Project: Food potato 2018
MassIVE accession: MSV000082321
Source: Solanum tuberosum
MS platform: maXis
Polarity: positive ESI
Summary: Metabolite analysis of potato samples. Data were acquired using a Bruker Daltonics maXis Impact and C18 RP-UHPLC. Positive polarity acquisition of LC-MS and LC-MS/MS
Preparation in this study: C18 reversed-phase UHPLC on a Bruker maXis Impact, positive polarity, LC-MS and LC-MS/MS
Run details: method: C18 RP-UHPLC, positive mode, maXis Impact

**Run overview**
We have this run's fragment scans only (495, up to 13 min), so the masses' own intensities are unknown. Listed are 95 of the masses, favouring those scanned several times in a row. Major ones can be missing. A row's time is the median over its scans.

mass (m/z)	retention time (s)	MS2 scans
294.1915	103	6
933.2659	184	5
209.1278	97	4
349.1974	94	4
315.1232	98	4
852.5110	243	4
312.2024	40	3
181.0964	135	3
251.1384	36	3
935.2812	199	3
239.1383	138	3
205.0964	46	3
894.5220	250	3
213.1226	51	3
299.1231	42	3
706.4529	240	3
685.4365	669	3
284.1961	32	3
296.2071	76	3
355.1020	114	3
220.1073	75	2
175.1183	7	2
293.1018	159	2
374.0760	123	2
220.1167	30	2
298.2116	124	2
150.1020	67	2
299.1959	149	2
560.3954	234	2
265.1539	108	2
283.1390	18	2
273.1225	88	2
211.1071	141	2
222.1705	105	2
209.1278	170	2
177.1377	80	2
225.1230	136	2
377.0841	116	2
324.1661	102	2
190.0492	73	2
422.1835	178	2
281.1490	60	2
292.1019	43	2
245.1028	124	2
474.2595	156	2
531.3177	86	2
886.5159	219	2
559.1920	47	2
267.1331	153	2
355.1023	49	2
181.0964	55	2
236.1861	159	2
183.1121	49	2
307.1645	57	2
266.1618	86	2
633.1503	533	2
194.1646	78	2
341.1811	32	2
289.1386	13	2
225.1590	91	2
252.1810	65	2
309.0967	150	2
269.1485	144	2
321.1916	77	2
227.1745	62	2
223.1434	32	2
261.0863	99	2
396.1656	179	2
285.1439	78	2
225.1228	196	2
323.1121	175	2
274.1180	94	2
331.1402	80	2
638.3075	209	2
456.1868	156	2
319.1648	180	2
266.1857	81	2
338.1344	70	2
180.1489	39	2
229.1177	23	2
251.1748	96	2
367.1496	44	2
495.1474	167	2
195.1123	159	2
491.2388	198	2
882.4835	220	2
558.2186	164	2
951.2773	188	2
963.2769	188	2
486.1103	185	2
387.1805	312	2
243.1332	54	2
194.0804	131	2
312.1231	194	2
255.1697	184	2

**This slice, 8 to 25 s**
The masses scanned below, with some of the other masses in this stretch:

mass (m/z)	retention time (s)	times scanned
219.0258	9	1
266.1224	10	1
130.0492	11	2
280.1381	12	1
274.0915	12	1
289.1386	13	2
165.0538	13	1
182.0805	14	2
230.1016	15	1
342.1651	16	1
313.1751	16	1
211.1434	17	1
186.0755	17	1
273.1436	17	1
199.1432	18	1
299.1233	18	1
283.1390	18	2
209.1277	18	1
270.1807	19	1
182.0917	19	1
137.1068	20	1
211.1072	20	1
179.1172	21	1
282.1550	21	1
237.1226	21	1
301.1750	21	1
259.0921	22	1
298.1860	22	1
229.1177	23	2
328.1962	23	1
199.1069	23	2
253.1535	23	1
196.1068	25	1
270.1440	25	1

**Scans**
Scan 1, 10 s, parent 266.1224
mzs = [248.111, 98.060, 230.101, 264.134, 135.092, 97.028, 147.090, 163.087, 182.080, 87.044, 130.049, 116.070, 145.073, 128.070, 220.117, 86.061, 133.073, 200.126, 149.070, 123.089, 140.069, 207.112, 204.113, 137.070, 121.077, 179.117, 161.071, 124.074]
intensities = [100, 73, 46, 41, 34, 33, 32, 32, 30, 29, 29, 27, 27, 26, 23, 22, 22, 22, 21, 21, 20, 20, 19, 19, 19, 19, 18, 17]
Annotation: Ion C10H20NO7+, likely [M+H]+ of C10H19NO7; structure open. This scan alone may not settle the call.
Fragment ions:
m/z 248.111 C10H18NO6+ (H2O lost)
m/z 230.101 C10H16NO5+ (2 H2O lost)
m/z 220.117 C9H18NO5+ (CH2O2 lost)
m/z 182.080 C9H12NO3+
m/z 140.069 C7H10NO2+
m/z 130.049 C5H8NO3+ (C5H12O4 lost)
m/z 128.070 C6H10NO2+ (C4H10O5 lost)
m/z 124.074 C7H10NO+
m/z 116.070 C5H10NO2+ (C5H10O5 lost)
m/z 98.060 C5H8NO+ (C5H12O6 lost)
m/z 97.028 C5H5O2+
m/z 87.044 C4H7O2+ (C6H13NO5 lost)
m/z 86.061 C4H8NO+ (C6H12O6 lost)

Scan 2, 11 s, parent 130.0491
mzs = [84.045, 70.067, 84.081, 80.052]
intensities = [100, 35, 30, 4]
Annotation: Ion C5H8NO3+, likely [M+H]+ of C5H7NO3; structure open.
Structure candidates for C5H7NO3 [M+H]+, most likely first:
Pyroglutamic acid, O=C1CCC(C(=O)O)N1, p=0.11
something else, p=0.89
Fragment ions:
m/z 84.045 C4H6NO+ (CH2O2 lost)

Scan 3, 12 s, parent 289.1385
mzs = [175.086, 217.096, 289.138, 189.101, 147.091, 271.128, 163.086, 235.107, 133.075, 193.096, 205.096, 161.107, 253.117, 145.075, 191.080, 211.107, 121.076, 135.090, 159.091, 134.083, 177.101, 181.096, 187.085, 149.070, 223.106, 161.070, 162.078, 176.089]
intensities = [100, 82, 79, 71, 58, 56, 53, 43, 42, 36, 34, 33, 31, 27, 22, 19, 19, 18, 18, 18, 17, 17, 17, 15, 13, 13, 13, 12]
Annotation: Ion C12H21N2O6+, likely [M+H]+ of C12H20N2O6; structure open. Class: Diazines.
Structure candidates for C12H20N2O6 [M+H]+, most likely first:
4-[6-(2,3,4-trihydroxybutyl)pyrazin-2-yl]butane-1,2,3-triol, OCC(O)C(O)Cc1cncc(CC(O)C(O)CO)n1, p=0.09
4-[5-(2,3,4-trihydroxybutyl)pyrazin-2-yl]butane-1,2,3-triol, OCC(O)C(O)Cc1cnc(CC(O)C(O)CO)cn1 (in silico), p=0.06
something else, p=0.85
Fragment ions:
m/z 289.138 precursor
m/z 271.128 C12H19N2O5+ (H2O lost)
m/z 253.117 C12H17N2O4+ (2 H2O lost)
m/z 235.107 C12H15N2O3+ (3 H2O lost)
m/z 223.106 C11H15N2O3+
m/z 217.096 C12H13N2O2+
m/z 211.107 C10H15N2O3+ (C2H6O3 lost)
m/z 205.096 C11H13N2O2+
m/z 193.096 C10H13N2O2+
m/z 191.080 C10H11N2O2+
m/z 189.101 C11H13N2O+
m/z 187.085 C11H11N2O+
m/z 181.096 C9H13N2O2+ (C3H8O4 lost)
m/z 177.101 C10H13N2O+
m/z 175.086 C10H11N2O+
m/z 163.086 C9H11N2O+
m/z 161.107 C10H13N2+
m/z 161.070 C9H9N2O+
m/z 159.091 C10H11N2+
m/z 149.070 C8H9N2O+
m/z 147.091 C9H11N2+
m/z 145.075 C9H9N2+
m/z 135.090 C8H11N2+ (C4H10O6 lost)
m/z 133.075 C8H9N2+
m/z 121.076 C7H9N2+ (C5H12O6 lost)

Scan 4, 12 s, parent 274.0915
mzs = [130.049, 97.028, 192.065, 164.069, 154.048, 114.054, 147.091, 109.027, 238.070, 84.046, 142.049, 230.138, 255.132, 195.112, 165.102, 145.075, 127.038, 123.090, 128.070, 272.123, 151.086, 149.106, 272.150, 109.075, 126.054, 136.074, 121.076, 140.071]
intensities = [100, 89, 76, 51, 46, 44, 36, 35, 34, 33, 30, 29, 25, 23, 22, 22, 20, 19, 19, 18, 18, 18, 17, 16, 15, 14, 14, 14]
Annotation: Composition C11H16NO7+; not identified further.
Structure candidates for C11H17NO8 [M+H-H2O]+, most likely first:
O=C(O)C1CCC(=O)N1CC1(O)OCC(O)C(O)C1O, p=0.08
N-Fructosyl pyroglutamate, O=C(O)C1CCC(=O)N1CC1(O)OC(CO)C(O)C1O, p=0.07
something else, p=0.85
Fragment ions:
m/z 238.070 C11H12NO5+ (2 H2O lost)
m/z 192.065 C10H10NO3+
m/z 164.069 C9H10NO2+ (C2H6O5 lost)
m/z 154.048 C7H8NO3+ (C4H8O4 lost)
m/z 142.049 C6H8NO3+ (C5H8O4 lost)
m/z 140.071 C7H10NO2+ (C4H6O5 lost)
m/z 136.074 C8H10NO+ (C3H6O6 lost)
m/z 130.049 C5H8NO3+ (C6H8O4 lost)
m/z 128.070 C6H10NO2+ (C5H6O5 lost)
m/z 127.038 C6H7O3+ (C5H9NO4 lost)
m/z 126.054 C6H8NO2+ (C5H8O5 lost)
m/z 114.054 C5H8NO2+ (C6H8O5 lost)
m/z 109.027 C6H5O2+ (C5H11NO5 lost)
m/z 97.028 C5H5O2+ (C6H11NO5 lost)

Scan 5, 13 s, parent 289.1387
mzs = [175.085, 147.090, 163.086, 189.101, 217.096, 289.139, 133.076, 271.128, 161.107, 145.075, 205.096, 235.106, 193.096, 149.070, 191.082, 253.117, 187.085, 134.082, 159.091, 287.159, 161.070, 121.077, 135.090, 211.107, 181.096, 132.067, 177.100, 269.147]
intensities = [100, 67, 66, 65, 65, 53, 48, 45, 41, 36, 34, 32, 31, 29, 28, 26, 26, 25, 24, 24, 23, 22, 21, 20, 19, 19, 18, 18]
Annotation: Ion C12H21N2O6+, likely [M+H]+ of C12H20N2O6; structure open. Class: Diazines.
Structure candidates for C12H20N2O6 [M+H]+, most likely first:
4-[6-(2,3,4-trihydroxybutyl)pyrazin-2-yl]butane-1,2,3-triol, OCC(O)C(O)Cc1cncc(CC(O)C(O)CO)n1, p=0.09
4-[5-(2,3,4-trihydroxybutyl)pyrazin-2-yl]butane-1,2,3-triol, OCC(O)C(O)Cc1cnc(CC(O)C(O)CO)cn1 (in silico), p=0.06
something else, p=0.85
Fragment ions:
m/z 289.139 precursor
m/z 271.128 C12H19N2O5+ (H2O lost)
m/z 253.117 C12H17N2O4+ (2 H2O lost)
m/z 235.106 C12H15N2O3+ (3 H2O lost)
m/z 217.096 C12H13N2O2+
m/z 211.107 C10H15N2O3+ (C2H6O3 lost)
m/z 205.096 C11H13N2O2+
m/z 193.096 C10H13N2O2+
m/z 191.082 C10H11N2O2+
m/z 189.101 C11H13N2O+
m/z 187.085 C11H11N2O+
m/z 181.096 C9H13N2O2+ (C3H8O4 lost)
m/z 177.100 C10H13N2O+
m/z 175.085 C10H11N2O+
m/z 163.086 C9H11N2O+
m/z 161.107 C10H13N2+
m/z 161.070 C9H9N2O+
m/z 159.091 C10H11N2+
m/z 149.070 C8H9N2O+
m/z 147.090 C9H11N2+
m/z 145.075 C9H9N2+
m/z 135.090 C8H11N2+ (C4H10O6 lost)
m/z 133.076 C8H9N2+
m/z 121.077 C7H9N2+ (C5H12O6 lost)

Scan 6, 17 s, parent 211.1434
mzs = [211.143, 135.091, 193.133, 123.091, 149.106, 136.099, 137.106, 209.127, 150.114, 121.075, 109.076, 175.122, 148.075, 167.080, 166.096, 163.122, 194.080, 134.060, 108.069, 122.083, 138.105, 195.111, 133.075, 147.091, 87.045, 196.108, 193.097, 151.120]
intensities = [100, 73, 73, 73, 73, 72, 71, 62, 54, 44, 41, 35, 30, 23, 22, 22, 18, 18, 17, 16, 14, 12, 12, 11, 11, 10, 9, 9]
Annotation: Composition C11H19N2O2+; not identified further.
Fragment ions:
m/z 211.143 precursor
m/z 195.111 C10H15N2O2+ (CH4 lost)
m/z 193.133 C11H17N2O+ (H2O lost)
m/z 175.122 C11H15N2+ (2 H2O lost)
m/z 167.080 C8H11N2O2+ (C3H8 lost)
m/z 163.122 C10H15N2+ (CH4O2 lost)
m/z 149.106 C9H13N2+ (C2H6O2 lost)
m/z 148.075 C9H10NO+
m/z 147.091 C9H11N2+
m/z 137.106 C8H13N2+ (C3H6O2 lost)
m/z 135.091 C8H11N2+ (C3H8O2 lost)
m/z 134.060 C8H8NO+
m/z 133.075 C8H9N2+
m/z 123.091 C7H11N2+ (C4H8O2 lost)
m/z 121.075 C7H9N2+ (C4H10O2 lost)
m/z 109.076 C6H9N2+ (C5H10O2 lost)
m/z 87.045 C4H7O2+ (C7H12N2 lost)

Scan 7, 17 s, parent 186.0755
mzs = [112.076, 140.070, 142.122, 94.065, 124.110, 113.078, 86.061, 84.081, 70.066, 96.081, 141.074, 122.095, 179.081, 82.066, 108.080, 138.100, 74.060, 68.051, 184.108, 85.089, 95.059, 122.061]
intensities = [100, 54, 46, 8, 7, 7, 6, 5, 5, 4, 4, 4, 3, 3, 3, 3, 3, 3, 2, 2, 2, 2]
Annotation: Ion C8H12NO4+, likely [M+H]+ of C8H11NO4; structure open.
Fragment ions:
m/z 140.070 C7H10NO2+ (CH2O2 lost)
m/z 112.076 C6H10NO+ (C2H2O3 lost)
m/z 96.081 C6H10N+ (C2H2O4 lost)
m/z 94.065 C6H8N+ (C2H4O4 lost)
m/z 86.061 C4H8NO+ (C4H4O3 lost)
m/z 84.081 C5H10N+ (C3H2O4 lost)
m/z 70.066 C4H8N+ (C4H4O4 lost)

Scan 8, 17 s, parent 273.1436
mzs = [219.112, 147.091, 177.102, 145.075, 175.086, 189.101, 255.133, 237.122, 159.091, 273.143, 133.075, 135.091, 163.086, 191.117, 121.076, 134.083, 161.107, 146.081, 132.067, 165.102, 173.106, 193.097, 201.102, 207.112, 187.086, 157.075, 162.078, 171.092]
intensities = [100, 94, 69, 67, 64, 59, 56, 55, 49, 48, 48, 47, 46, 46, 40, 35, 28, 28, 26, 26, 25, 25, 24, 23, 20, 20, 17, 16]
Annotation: Ion C12H21N2O5+, likely [M+H]+ of C12H20N2O5; structure open. Class: Diazines.
Structure candidates for C12H20N2O5 [M+H]+, most likely first:
4-[5-(3,4-dihydroxybutyl)pyrazin-2-yl]butane-1,2,3-triol, OCC(O)CCc1cnc(CC(O)C(O)CO)cn1, p=0.18
something else, p=0.82
Fragment ions:
m/z 273.143 precursor
m/z 255.133 C12H19N2O4+ (H2O lost)
m/z 237.122 C12H17N2O3+ (2 H2O lost)
m/z 219.112 C12H15N2O2+ (3 H2O lost)
m/z 207.112 C11H15N2O2+
m/z 201.102 C12H13N2O+
m/z 193.097 C10H13N2O2+
m/z 191.117 C11H15N2O+
m/z 189.101 C11H13N2O+
m/z 187.086 C11H11N2O+
m/z 177.102 C10H13N2O+
m/z 175.086 C10H11N2O+
m/z 173.106 C11H13N2+
m/z 171.092 C11H11N2+
m/z 165.102 C9H13N2O+ (C3H8O4 lost)
m/z 163.086 C9H11N2O+
m/z 161.107 C10H13N2+
m/z 159.091 C10H11N2+
m/z 157.075 C10H9N2+
m/z 147.091 C9H11N2+
m/z 145.075 C9H9N2+
m/z 135.091 C8H11N2+ (C4H10O5 lost)
m/z 133.075 C8H9N2+
m/z 121.076 C7H9N2+ (C5H12O5 lost)

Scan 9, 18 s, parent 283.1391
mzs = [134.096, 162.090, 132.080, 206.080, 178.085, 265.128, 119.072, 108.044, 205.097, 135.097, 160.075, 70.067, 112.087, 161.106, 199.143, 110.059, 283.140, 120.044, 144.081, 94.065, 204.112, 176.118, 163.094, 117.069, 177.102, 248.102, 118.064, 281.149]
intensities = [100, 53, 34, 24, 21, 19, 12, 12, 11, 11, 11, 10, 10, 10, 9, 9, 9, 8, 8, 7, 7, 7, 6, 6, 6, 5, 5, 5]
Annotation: Ion C12H19N4O4+, likely [M+H]+ of C12H18N4O4; structure open.
Fragment ions:
m/z 283.140 precursor
m/z 265.128 C12H17N4O3+ (H2O lost)
m/z 248.102 C12H14N3O3+ (H2O + NH3 lost)
m/z 206.080 C11H12NO3+ (CH7N3O lost)
m/z 205.097 C11H13N2O2+ (CH6N2O2 lost)
m/z 204.112 C11H14N3O+ (CH5NO3 lost)
m/z 199.143 C10H19N2O2+ (C2N2O2 lost)
m/z 178.085 C10H12NO2+ (C2H7N3O2 lost)
m/z 177.102 C10H13N2O+ (C2H6N2O3 lost)
m/z 176.118 C10H14N3+ (C2H5NO4 lost)
m/z 162.090 C10H12NO+ (C2H7N3O3 lost)
m/z 161.106 C10H13N2+ (C2H6N2O4 lost)
m/z 160.075 C10H10NO+ (C2H9N3O3 lost)
m/z 144.081 C10H10N+ (C2H9N3O4 lost)
m/z 134.096 C9H12N+ (C3H7N3O4 lost)
m/z 132.080 C9H10N+ (C3H9N3O4 lost)
m/z 120.044 C7H6NO+ (C5H13N3O3 lost)
m/z 118.064 C8H8N+ (C4H11N3O4 lost)
m/z 117.069 C9H9+ (C3H10N4O4 lost)
m/z 112.087 C5H10N3+ (C7H9NO4 lost)
m/z 110.059 C6H8NO+ (C6H11N3O3 lost)
m/z 108.044 C6H6NO+ (C6H13N3O3 lost)
m/z 94.065 C6H8N+ (C6H11N3O4 lost)

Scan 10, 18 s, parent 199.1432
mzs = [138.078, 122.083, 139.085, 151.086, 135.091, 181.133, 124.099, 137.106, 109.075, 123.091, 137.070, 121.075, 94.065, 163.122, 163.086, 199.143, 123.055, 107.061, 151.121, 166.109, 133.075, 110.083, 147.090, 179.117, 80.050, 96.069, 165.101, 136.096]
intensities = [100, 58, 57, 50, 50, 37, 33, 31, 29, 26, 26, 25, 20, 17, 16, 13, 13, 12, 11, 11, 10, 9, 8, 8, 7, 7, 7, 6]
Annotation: Composition C10H19N2O2+; not identified further.
Fragment ions:
m/z 199.143 precursor
m/z 181.133 C10H17N2O+ (H2O lost)
m/z 165.101 C9H13N2O+
m/z 163.122 C10H15N2+ (2 H2O lost)
m/z 151.086 C8H11N2O+
m/z 147.090 C9H11N2+
m/z 139.085 C7H11N2O+ (C3H8O lost)
m/z 137.106 C8H13N2+ (C2H6O2 lost)
m/z 137.070 C7H9N2O+
m/z 135.091 C8H11N2+
m/z 133.075 C8H9N2+
m/z 123.091 C7H11N2+ (C3H8O2 lost)
m/z 121.075 C7H9N2+
m/z 109.075 C6H9N2+ (C4H10O2 lost)
m/z 107.061 C6H7N2+
m/z 94.065 C6H8N+ (C4H11NO2 lost)
m/z 80.050 C5H6N+ (C5H13NO2 lost)

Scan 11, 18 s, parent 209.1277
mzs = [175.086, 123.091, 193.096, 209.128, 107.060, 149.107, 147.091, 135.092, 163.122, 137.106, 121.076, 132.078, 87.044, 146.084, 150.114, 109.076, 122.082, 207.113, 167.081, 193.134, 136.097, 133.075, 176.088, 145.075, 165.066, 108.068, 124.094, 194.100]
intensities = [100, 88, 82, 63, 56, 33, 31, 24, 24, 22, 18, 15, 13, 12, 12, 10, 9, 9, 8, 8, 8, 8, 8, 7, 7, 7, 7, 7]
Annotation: Composition C11H17N2O2+; not identified further.
Fragment ions:
m/z 209.128 precursor
m/z 193.096 C10H13N2O2+ (CH4 lost)
m/z 175.086 C10H11N2O+
m/z 167.081 C8H11N2O2+ (C3H6 lost)
m/z 165.066 C8H9N2O2+ (C3H8 lost)
m/z 163.122 C10H15N2+ (CH2O2 lost)
m/z 149.107 C9H13N2+ (C2H4O2 lost)
m/z 147.091 C9H11N2+ (C2H6O2 lost)
m/z 145.075 C9H9N2+
m/z 137.106 C8H13N2+ (C3H4O2 lost)
m/z 135.092 C8H11N2+ (C3H6O2 lost)
m/z 133.075 C8H9N2+ (C3H8O2 lost)
m/z 123.091 C7H11N2+ (C4H6O2 lost)
m/z 121.076 C7H9N2+ (C4H8O2 lost)
m/z 109.076 C6H9N2+ (C5H8O2 lost)
m/z 107.060 C6H7N2+ (C5H10O2 lost)
m/z 87.044 C4H7O2+ (C7H10N2 lost)

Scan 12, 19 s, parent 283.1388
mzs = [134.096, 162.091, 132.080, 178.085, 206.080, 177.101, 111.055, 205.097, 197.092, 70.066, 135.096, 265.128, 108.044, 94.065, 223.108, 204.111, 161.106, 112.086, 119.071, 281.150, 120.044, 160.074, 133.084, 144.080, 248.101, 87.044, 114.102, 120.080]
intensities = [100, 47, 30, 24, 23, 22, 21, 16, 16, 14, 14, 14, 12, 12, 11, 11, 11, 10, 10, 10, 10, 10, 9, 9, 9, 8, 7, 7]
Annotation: Ion C12H19N4O4+, likely [M+H]+ of C12H18N4O4; structure open. Class: Carboxylic acids and derivatives.
Fragment ions:
m/z 265.128 C12H17N4O3+ (H2O lost)
m/z 248.101 C12H14N3O3+ (H2O + NH3 lost)
m/z 223.108 C11H15N2O3+ (CH4N2O lost)
m/z 206.080 C11H12NO3+ (CH7N3O lost)
m/z 205.097 C11H13N2O2+ (CH6N2O2 lost)
m/z 204.111 C11H14N3O+ (CH5NO3 lost)
m/z 197.092 C9H13N2O3+ (C3H6N2O lost)
m/z 178.085 C10H12NO2+ (C2H7N3O2 lost)
m/z 177.101 C10H13N2O+ (C2H6N2O3 lost)
m/z 162.091 C10H12NO+ (C2H7N3O3 lost)
m/z 161.106 C10H13N2+ (C2H6N2O4 lost)
m/z 160.074 C10H10NO+ (C2H9N3O3 lost)
m/z 144.080 C10H10N+ (C2H9N3O4 lost)
m/z 134.096 C9H12N+ (C3H7N3O4 lost)
m/z 132.080 C9H10N+ (C3H9N3O4 lost)
m/z 120.080 C8H10N+ (C4H9N3O4 lost)
m/z 120.044 C7H6NO+ (C5H13N3O3 lost)
m/z 114.102 C5H12N3+ (C7H7NO4 lost)
m/z 112.086 C5H10N3+ (C7H9NO4 lost)
m/z 111.055 C5H7N2O+ (C7H12N2O3 lost)
m/z 108.044 C6H6NO+ (C6H13N3O3 lost)
m/z 94.065 C6H8N+ (C6H11N3O4 lost)
m/z 87.044 C4H7O2+ (C8H12N4O2 lost)
m/z 70.066 C4H8N+

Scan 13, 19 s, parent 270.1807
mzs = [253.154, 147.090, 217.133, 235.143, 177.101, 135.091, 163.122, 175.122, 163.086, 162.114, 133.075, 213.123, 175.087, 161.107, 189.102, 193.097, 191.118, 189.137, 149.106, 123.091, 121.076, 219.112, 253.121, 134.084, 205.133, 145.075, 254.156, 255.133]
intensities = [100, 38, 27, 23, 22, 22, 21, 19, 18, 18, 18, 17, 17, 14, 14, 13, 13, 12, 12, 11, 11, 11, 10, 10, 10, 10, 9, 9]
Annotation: Tentative composition C13H24N3O3+.
Fragment ions:
m/z 253.154 C13H21N2O3+ (NH3 lost)
m/z 235.143 C13H19N2O2+ (H2O + NH3 lost)
m/z 217.133 C13H17N2O+ (2 H2O + NH3 lost)
m/z 213.123 C10H17N2O3+ (C3H7N lost)
m/z 205.133 C12H17N2O+
m/z 193.097 C10H13N2O2+
m/z 191.118 C11H15N2O+
m/z 189.137 C12H17N2+
m/z 189.102 C11H13N2O+
m/z 177.101 C10H13N2O+
m/z 175.122 C11H15N2+
m/z 175.087 C10H11N2O+
m/z 163.122 C10H15N2+ (C3H9NO3 lost)
m/z 161.107 C10H13N2+
m/z 149.106 C9H13N2+ (C4H11NO3 lost)
m/z 147.090 C9H11N2+
m/z 145.075 C9H9N2+
m/z 135.091 C8H11N2+ (C5H13NO3 lost)
m/z 133.075 C8H9N2+
m/z 123.091 C7H11N2+ (C6H13NO3 lost)
m/z 121.076 C7H9N2+ (C6H15NO3 lost)

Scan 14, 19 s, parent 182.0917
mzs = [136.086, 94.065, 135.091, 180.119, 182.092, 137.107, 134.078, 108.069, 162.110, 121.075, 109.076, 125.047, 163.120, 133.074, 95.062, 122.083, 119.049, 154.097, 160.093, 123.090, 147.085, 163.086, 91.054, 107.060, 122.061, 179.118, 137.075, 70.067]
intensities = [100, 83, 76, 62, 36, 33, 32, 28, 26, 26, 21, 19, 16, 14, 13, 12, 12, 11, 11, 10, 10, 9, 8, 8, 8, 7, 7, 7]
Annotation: Ion C8H12N3O2+, likely [M+H]+ of C8H11N3O2; structure open.

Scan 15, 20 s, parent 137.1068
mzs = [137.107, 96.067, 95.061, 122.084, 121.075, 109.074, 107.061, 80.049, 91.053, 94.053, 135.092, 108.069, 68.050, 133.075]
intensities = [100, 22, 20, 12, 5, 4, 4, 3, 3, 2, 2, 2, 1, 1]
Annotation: Composition C8H13N2+; not identified further.
Fragment ions:
m/z 137.107 precursor
m/z 121.075 C7H9N2+ (CH4 lost)
m/z 107.061 C6H7N2+ (C2H6 lost)
m/z 95.061 C5H7N2+ (C3H6 lost)
m/z 91.053 C7H7+ (CH6N2 lost)
m/z 80.049 C5H6N+ (C3H7N lost)
m/z 68.050 C4H6N+ (C4H7N lost)

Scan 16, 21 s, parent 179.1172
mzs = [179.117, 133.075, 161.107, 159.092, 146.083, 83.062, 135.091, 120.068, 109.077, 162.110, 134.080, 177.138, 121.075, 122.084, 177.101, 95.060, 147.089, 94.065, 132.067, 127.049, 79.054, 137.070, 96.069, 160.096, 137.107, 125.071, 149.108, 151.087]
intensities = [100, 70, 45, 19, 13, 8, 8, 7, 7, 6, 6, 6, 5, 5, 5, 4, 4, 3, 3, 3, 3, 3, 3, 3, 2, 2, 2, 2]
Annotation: Composition C10H15N2O+; not identified further.
Fragment ions:
m/z 179.117 precursor
m/z 161.107 C10H13N2+ (H2O lost)
m/z 135.091 C8H11N2+ (C2H4O lost)
m/z 133.075 C8H9N2+ (C2H6O lost)
m/z 121.075 C7H9N2+ (C3H6O lost)
m/z 109.077 C6H9N2+ (C4H6O lost)
m/z 95.060 C5H7N2+ (C5H8O lost)
m/z 94.065 C6H8N+ (C4H7NO lost)

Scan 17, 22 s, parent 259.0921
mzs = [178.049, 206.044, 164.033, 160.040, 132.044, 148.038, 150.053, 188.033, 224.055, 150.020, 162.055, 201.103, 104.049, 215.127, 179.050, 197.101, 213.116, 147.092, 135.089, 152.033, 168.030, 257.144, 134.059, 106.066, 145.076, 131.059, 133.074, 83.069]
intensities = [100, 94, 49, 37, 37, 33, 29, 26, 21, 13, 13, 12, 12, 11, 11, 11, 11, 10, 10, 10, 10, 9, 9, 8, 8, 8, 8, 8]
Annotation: Composition C10H15N2O6+; not identified further.
Fragment ions:
m/z 224.055 C10H10NO5+ (H2O + NH3 lost)
m/z 206.044 C10H8NO4+ (2 H2O + NH3 lost)
m/z 188.033 C10H6NO3+
m/z 178.049 C9H8NO3+
m/z 168.030 C7H6NO4+ (C3H9NO2 lost)
m/z 164.033 C8H6NO3+
m/z 162.055 C9H8NO2+
m/z 152.033 C7H6NO3+ (C3H9NO3 lost)
m/z 150.053 C8H8NO2+ (C2H7NO4 lost)
m/z 148.038 C8H6NO2+
m/z 147.092 C9H11N2+ (CH4O6 lost)
m/z 145.076 C9H9N2+
m/z 134.059 C8H8NO+ (C2H7NO5 lost)
m/z 132.044 C8H6NO+
m/z 131.059 C8H7N2+
m/z 106.066 C7H8N+ (C3H7NO6 lost)
m/z 104.049 C7H6N+ (C3H9NO6 lost)

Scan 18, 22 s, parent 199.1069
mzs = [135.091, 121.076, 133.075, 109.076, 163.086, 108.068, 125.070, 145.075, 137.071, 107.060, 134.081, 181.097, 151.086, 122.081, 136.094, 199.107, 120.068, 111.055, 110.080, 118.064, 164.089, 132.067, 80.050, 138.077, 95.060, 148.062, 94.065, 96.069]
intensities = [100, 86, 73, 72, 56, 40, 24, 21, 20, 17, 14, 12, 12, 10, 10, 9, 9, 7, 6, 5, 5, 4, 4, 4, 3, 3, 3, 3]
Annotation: Ion C9H15N2O3+, likely [M+H]+ of C9H14N2O3; structure open. Class: Diazines.
Structure candidates for C9H14N2O3 [M+H]+, most likely first:
2-Methyl-3-(2',3',4'-trihydroxybutyl)pyrazine, Cc1nccnc1CC(O)C(O)CO, p=0.36
4-(6-methylpyrazin-2-yl)butane-1,2,3-triol, Cc1cncc(CC(O)C(O)CO)n1, p=0.17
something else, p=0.47
Fragment ions:
m/z 199.107 precursor
m/z 181.097 C9H13N2O2+ (H2O lost)
m/z 163.086 C9H11N2O+ (2 H2O lost)
m/z 151.086 C8H11N2O+ (CH4O2 lost)
m/z 145.075 C9H9N2+ (3 H2O lost)
m/z 137.071 C7H9N2O+ (C2H6O2 lost)
m/z 135.091 C8H11N2+ (CH2O2 + H2O lost)
m/z 133.075 C8H9N2+
m/z 125.070 C6H9N2O+ (C3H6O2 lost)
m/z 121.076 C7H9N2+ (C2H6O3 lost)
m/z 118.064 C8H8N+
m/z 111.055 C5H7N2O+ (C4H8O2 lost)
m/z 109.076 C6H9N2+ (C3H6O3 lost)
m/z 107.060 C6H7N2+ (C3H8O3 lost)

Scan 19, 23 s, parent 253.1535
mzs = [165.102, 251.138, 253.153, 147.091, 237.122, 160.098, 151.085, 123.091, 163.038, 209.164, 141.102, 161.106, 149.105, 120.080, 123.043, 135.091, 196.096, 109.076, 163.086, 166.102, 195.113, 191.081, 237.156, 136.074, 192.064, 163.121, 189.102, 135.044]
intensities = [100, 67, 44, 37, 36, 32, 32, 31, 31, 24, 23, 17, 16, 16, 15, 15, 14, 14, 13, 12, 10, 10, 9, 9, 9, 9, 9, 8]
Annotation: [M+H]+ of C13H20N2O3; best candidate, uncertain: N-(4-aminobutyl)-3-(3,4-dihydroxyphenyl)propanimidic acid, NCCCCNC(=O)CCc1ccc(O)c(O)c1. This scan alone may not settle the call.
Structure candidates for C13H20N2O3 [M+H]+, most likely first:
N-(4-aminobutyl)-3-(3,4-dihydroxyphenyl)propanimidic acid, NCCCCNC(=O)CCc1ccc(O)c(O)c1, p=0.62
something else, p=0.38
Fragment ions:
m/z 253.153 precursor
m/z 237.122 C12H17N2O3+ (CH4 lost)
m/z 209.164 C12H21N2O+ (CO2 lost)
m/z 196.096 C10H14NO3+ (C3H7N lost)
m/z 195.113 C10H15N2O2+ (C3H6O lost)
m/z 191.081 C10H11N2O2+
m/z 189.102 C11H13N2O+
m/z 165.102 C9H13N2O+ (C4H8O2 lost)
m/z 163.086 C9H11N2O+ (C4H10O2 lost)
m/z 161.106 C10H13N2+ (C3H8O3 lost)
m/z 151.085 C8H11N2O+ (C5H10O2 lost)
m/z 149.105 C9H13N2+ (C4H8O3 lost)
m/z 147.091 C9H11N2+ (C4H10O3 lost)
m/z 141.102 C7H13N2O+ (C6H8O2 lost)
m/z 136.074 C8H10NO+ (C5H11NO2 lost)
m/z 135.091 C8H11N2+ (C5H10O3 lost)
m/z 135.044 C8H7O2+ (C5H14N2O lost)
m/z 123.091 C7H11N2+ (C6H10O3 lost)
m/z 123.043 C7H7O2+ (C6H14N2O lost)
m/z 120.080 C8H10N+ (C5H11NO3 lost)
m/z 109.076 C6H9N2+ (C7H12O3 lost)

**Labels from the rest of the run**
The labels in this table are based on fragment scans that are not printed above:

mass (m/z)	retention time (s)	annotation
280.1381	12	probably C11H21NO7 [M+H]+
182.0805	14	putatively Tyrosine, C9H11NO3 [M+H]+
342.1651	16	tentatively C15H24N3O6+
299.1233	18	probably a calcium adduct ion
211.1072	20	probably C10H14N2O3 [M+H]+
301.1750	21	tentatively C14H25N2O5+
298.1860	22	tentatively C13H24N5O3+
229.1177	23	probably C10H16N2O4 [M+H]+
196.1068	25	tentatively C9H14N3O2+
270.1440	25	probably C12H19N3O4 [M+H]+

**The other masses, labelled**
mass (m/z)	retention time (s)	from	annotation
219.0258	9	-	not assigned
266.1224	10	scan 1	probably C10H19NO7 [M+H]+
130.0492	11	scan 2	probably C5H7NO3 [M+H]+
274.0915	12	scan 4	C11H16NO7+
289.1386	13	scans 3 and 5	probably C12H20N2O6 [M+H]+
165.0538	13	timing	probably [M+H-NH3]+ of the molecule that gives 182.0805 (putatively Tyrosine)
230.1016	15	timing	probably [M+H-2H2O]+ of the molecule that gives 266.1224 (C10H19NO7)
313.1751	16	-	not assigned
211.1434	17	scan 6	C11H19N2O2+
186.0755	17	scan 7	probably C8H11NO4 [M+H]+
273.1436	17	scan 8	probably C12H20N2O5 [M+H]+
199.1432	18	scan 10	C10H19N2O2+
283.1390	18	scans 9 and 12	probably C12H18N4O4 [M+H]+
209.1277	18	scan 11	C11H17N2O2+
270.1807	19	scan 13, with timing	probably [M+NH4]+ of the molecule that gives 253.1535 (C13H20N2O3)
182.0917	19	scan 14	probably C8H11N3O2 [M+H]+
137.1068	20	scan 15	C8H13N2+
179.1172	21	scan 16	C10H15N2O+
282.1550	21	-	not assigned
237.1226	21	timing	probably [M+H-2H2O]+ of the molecule that gives 273.1436 (C12H20N2O5)
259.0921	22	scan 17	C10H15N2O6+
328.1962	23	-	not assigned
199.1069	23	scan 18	probably C9H14N2O3 [M+H]+
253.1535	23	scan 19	tentatively N-(4-aminobutyl)-3-(3,4-dihydroxyphenyl)propanimidic acid, C13H20N2O3 [M+H]+

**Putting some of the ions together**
- At 10 s, 2 masses probably come from one molecule, C10H19NO7: 266.1224 [M+H]+ and 230.1016 [M+H-2H2O]+.
- At 14 s, 2 masses probably come from one molecule, putatively Tyrosine (C9H11NO3): 182.0805 [M+H]+ and 165.0538 [M+H-NH3]+.
- At 17 s, 2 masses probably come from one molecule, C12H20N2O5: 273.1436 [M+H]+ and 237.1226 [M+H-2H2O]+.
- At 23 s, 2 masses probably come from one molecule, tentatively N-(4-aminobutyl)-3-(3,4-dihydroxyphenyl)propanimidic acid (C13H20N2O3): 253.1535 [M+H]+ and 270.1807 [M+NH4]+.